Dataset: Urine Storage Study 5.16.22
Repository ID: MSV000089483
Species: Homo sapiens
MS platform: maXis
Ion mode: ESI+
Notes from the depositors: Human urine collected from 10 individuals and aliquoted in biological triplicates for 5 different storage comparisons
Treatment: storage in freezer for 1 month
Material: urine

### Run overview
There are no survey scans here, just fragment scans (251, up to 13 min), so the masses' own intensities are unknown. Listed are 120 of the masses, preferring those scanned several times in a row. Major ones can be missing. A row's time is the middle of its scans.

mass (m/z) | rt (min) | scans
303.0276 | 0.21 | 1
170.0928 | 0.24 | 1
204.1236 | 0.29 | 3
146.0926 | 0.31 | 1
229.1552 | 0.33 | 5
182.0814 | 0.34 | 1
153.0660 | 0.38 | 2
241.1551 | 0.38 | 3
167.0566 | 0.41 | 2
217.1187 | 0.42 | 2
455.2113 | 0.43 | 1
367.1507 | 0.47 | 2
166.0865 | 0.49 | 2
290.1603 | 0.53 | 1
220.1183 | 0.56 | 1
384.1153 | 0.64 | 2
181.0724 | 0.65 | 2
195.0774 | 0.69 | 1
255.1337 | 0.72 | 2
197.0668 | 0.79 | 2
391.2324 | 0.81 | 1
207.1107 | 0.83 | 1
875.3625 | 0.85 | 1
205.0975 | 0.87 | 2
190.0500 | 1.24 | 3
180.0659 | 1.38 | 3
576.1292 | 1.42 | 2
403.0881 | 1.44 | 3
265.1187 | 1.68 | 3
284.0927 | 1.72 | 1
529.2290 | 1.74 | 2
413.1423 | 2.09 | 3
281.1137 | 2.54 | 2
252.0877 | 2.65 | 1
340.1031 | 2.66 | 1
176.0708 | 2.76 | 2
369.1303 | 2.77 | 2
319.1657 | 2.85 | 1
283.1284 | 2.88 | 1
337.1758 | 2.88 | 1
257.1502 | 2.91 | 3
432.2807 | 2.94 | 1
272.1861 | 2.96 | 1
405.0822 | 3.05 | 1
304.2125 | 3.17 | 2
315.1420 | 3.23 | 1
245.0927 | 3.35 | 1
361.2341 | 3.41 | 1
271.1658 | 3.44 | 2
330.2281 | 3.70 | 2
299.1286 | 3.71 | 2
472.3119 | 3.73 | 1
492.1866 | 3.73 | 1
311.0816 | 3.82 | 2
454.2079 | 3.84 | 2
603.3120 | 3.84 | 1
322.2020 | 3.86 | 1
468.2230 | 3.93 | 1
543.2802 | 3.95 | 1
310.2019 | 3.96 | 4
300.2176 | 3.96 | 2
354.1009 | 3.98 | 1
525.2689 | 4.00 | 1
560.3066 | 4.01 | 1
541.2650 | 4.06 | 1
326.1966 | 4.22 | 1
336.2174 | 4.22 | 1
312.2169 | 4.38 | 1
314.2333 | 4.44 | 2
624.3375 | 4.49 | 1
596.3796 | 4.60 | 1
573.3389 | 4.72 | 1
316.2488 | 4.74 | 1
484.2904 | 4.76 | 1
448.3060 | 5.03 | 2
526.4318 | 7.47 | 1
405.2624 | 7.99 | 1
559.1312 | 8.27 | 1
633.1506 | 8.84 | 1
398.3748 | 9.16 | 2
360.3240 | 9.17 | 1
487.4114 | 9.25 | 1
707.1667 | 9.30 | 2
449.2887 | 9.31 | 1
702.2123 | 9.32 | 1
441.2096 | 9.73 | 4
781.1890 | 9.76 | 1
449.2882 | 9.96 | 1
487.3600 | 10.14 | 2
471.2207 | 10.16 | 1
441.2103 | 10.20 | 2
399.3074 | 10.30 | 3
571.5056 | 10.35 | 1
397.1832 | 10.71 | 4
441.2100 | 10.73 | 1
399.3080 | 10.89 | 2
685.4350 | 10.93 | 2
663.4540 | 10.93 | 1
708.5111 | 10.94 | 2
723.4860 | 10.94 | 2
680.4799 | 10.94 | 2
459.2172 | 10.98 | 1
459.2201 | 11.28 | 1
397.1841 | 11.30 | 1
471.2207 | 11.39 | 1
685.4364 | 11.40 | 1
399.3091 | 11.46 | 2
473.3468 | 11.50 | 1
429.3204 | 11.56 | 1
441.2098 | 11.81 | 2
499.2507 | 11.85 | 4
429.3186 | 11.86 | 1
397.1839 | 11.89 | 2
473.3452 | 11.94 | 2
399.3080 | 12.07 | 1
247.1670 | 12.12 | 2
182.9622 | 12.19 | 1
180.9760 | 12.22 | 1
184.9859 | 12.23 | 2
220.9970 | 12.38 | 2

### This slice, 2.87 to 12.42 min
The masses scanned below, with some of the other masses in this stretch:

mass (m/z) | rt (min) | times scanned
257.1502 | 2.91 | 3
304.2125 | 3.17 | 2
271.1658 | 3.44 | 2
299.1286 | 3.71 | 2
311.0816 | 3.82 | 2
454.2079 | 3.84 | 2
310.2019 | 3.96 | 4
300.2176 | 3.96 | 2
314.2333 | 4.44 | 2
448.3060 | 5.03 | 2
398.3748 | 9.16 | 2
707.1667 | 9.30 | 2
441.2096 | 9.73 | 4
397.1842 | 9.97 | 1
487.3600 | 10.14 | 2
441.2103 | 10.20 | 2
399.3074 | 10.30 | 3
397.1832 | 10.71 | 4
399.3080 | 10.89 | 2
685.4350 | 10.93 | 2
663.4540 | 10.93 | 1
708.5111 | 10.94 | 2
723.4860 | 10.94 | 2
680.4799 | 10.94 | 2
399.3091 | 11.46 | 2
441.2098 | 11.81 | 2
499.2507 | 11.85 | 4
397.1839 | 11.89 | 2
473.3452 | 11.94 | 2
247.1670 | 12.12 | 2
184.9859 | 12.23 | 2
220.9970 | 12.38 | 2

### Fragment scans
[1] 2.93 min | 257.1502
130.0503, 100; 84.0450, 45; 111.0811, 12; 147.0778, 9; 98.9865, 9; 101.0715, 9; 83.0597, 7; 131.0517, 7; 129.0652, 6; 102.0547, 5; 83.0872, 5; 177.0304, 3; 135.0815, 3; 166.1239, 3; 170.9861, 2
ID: Assigned product ions: 130.0503 C5H8NO3+, 111.0811 C7H11O+, 84.0450 C4H6NO+. Ion C12H21N2O4+, likely [M+H]+ of C12H20N2O4; structure open.
Structure candidates for C12H20N2O4 [M+H]+, most likely first:
- N(2)-[(2E)-3-methylhex-2-enoyl]-glutamine, CCCC(C)=CC(=O)NC(CCC(N)=O)C(=O)O: 0.17
- 5-amino-2-(hept-2-enoylamino)-5-oxopentanoic acid, CCCCC=CC(=O)NC(CCC(N)=O)C(=O)O (in silico): 0.06
- not listed: 0.77

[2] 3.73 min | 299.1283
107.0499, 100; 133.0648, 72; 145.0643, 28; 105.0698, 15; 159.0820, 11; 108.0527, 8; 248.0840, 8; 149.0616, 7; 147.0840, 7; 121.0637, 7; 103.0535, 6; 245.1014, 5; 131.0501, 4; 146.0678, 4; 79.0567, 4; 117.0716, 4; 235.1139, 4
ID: [M+H]+ of C18H18O4, probably Enterolactone, O=C1OCC(Cc2cccc(O)c2)C1Cc1cccc(O)c1. Likely class: Furanoid lignans.
Structure candidates for C18H18O4 [M+H]+, most likely first:
- Enterolactone, O=C1OCC(Cc2cccc(O)c2)C1Cc1cccc(O)c1: 0.88
- not listed: 0.12

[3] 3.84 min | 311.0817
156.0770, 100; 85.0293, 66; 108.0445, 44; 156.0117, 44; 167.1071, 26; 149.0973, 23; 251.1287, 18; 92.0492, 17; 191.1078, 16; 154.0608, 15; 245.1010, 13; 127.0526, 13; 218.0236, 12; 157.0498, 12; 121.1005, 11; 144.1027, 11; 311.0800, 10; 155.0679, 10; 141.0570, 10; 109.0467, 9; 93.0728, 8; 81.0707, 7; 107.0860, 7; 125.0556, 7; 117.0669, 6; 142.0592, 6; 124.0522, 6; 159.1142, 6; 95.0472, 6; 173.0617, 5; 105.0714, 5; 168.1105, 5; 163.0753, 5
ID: Fragments: 156.0770 C6H10N3O2+, 156.0117 C6H6NO2S+, 108.0445 C6H6NO+, 85.0293 C4H5O2+. Tentatively Sulfadimethoxine, COc1cc(NS(=O)(=O)c2ccc(N)cc2)nc(OC)n1 (C12H14N4O4S, [M+H]+).
Structure candidates for C12H14N4O4S [M+H]+, most likely first:
- Sulfadimethoxine, COc1cc(NS(=O)(=O)c2ccc(N)cc2)nc(OC)n1: 0.57
- sulphamoprine, COc1cc(OC)nc(NS(=O)(=O)c2ccc(N)cc2)n1: 0.15
- Sulfadoxine, COc1ncnc(NS(=O)(=O)c2ccc(N)cc2)c1OC: 0.10
- not listed: 0.18

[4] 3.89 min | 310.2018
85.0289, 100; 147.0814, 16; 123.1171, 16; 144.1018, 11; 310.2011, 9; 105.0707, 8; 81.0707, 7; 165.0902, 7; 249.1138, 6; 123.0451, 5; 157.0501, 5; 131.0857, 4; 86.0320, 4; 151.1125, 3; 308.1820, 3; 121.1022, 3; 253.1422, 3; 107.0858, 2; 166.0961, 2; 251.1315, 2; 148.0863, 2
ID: Tentatively the lipid CAR 10:3 (C17H27NO4, [M+H]+).

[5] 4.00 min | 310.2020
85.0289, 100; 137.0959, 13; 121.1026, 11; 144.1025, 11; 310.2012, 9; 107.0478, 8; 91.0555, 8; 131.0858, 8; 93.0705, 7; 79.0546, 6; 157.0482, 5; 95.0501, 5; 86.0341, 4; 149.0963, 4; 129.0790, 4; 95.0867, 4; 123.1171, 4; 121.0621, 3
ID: Tentatively the lipid CAR 10:3 (C17H27NO4, [M+H]+).

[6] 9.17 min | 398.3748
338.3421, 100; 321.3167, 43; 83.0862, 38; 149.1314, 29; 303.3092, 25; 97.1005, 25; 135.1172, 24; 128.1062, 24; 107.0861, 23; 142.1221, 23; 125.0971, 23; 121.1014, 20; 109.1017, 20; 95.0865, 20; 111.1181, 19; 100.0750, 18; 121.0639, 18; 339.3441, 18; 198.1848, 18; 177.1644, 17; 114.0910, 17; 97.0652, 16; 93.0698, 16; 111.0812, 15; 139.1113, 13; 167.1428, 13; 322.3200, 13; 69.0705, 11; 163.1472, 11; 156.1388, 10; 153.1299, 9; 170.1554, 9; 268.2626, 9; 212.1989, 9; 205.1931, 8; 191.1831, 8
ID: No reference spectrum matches. Formula: undetermined. Fragments with one fitting formula: 135.1172 C10H15+, 121.1014 C9H13+, 114.0910 C6H12NO+, 109.1017 C8H13+, 107.0861 C8H11+.

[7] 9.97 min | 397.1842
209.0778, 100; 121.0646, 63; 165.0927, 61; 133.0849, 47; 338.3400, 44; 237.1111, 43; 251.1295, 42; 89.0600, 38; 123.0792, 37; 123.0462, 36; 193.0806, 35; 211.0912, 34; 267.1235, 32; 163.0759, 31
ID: Ion formula C18H30NaO8+; adduct and structure open. This scan alone may not settle the call.

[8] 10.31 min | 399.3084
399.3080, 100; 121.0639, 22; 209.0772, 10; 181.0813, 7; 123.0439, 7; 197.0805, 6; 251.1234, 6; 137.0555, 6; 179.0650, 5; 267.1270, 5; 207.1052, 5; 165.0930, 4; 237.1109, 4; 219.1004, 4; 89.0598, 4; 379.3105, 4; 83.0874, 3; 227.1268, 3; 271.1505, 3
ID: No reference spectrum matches. Formula: undetermined. Fragments with one fitting formula: 123.0439 C7H7O2+, 89.0598 C4H9O2+.

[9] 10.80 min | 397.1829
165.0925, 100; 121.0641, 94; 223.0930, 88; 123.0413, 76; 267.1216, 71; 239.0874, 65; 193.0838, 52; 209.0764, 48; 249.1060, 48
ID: Best ion formula, uncertain: C18H30NaO8+. This scan alone may not settle the call.

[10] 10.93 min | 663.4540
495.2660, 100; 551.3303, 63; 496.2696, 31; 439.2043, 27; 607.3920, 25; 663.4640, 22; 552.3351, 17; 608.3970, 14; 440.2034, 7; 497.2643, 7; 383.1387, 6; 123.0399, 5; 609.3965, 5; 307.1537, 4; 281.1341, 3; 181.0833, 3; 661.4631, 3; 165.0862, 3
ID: C42H63O4P, seen as [M+H]+. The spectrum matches Tris(2,4-di-tert-butylphenyl)phosphate, CC(C)(C)c1ccc(OP(=O)(Oc2ccc(C(C)(C)C)cc2C(C)(C)C)Oc2ccc(C(C)(C)C)cc2C(C)(C)C)c(C(C)(C)C)c1 (MSI level 2).

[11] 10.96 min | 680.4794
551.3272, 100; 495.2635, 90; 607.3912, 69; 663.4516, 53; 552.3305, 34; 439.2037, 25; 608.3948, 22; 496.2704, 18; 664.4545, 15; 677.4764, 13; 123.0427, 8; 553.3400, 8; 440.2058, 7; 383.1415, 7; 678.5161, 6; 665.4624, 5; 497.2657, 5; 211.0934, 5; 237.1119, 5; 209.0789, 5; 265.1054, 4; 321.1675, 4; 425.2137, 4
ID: Appears at about the same time as scan 10, and the two masses fit one molecule, C42H63O4P, as [M+H]+ there and [M+NH4]+ here. That would make the ion C42H67NO4P+.

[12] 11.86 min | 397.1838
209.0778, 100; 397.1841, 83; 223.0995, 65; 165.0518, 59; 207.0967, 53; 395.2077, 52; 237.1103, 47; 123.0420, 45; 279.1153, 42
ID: Ion C18H30NaO8+, likely [M+Na]+ of C18H30O8; structure open. This scan alone may not settle the call.

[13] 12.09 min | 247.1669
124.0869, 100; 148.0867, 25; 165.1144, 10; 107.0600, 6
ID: Fragments: 165.1144 C8H13N4+, 148.0867 C8H10N3+, 124.0869 C6H10N3+, 107.0600 C6H7N2+. Best ion formula, uncertain: C12H19N6+.

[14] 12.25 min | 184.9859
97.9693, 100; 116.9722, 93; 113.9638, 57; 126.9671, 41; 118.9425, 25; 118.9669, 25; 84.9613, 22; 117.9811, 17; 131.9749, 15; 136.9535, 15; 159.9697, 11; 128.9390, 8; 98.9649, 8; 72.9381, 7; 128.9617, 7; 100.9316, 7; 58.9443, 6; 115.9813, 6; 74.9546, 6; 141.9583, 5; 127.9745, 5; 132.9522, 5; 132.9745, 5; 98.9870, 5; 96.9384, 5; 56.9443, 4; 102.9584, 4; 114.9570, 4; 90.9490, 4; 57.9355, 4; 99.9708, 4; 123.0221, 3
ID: Reads as inorganic or metal-containing ion.

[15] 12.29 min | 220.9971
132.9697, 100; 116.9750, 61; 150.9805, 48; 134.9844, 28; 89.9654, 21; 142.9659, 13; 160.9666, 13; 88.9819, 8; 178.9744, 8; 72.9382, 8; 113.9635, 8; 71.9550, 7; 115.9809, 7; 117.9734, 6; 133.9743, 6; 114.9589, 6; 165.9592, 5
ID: Reads as inorganic or metal-containing ion.

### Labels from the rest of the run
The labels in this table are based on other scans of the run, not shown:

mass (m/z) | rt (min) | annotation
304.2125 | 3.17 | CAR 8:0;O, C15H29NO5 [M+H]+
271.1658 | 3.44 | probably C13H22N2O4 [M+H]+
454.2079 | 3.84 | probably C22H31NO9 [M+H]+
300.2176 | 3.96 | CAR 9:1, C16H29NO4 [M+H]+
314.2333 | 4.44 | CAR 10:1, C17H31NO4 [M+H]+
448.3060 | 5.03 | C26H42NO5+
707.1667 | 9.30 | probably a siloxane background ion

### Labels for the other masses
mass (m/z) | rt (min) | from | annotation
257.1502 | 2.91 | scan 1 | probably C12H20N2O4 [M+H]+
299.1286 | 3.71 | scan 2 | likely Enterolactone, C18H18O4 [M+H]+
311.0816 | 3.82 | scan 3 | tentatively Sulfadimethoxine, C12H14N4O4S [M+H]+, often an added standard
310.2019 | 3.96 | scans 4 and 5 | tentatively CAR 10:3, C17H27NO4 [M+H]+
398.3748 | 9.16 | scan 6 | no label
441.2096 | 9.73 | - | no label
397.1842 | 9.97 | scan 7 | probably C18H30NaO8+
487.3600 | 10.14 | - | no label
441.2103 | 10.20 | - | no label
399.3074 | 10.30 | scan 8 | no label
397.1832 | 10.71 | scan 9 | tentatively C18H30NaO8+
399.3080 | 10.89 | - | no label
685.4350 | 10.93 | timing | probably [M+Na]+ of the molecule that gives 663.4540 (putatively Tris(2,4-di-tert-butylphenyl)phosphate), usually a lab contaminant
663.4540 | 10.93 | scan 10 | putatively Tris(2,4-di-tert-butylphenyl)phosphate, C42H63O4P [M+H]+, usually a lab contaminant
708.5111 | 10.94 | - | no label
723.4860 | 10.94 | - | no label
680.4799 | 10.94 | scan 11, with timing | probably [M+NH4]+ of the molecule that gives 663.4540 (putatively Tris(2,4-di-tert-butylphenyl)phosphate), usually a lab contaminant
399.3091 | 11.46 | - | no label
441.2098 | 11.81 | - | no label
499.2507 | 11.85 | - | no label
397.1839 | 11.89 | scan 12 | probably C18H30O8 [M+Na]+
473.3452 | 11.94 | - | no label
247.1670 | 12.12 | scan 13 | tentatively C12H19N6+
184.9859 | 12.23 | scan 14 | probably an inorganic or metal-containing ion
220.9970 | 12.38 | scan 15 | probably an inorganic or metal-containing ion

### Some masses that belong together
- At 10.93 min, 3 masses probably come from one molecule, putatively Tris(2,4-di-tert-butylphenyl)phosphate (C42H63O4P), usually a lab contaminant: 663.4540 [M+H]+, 685.4350 [M+Na]+ and 680.4799 [M+NH4]+.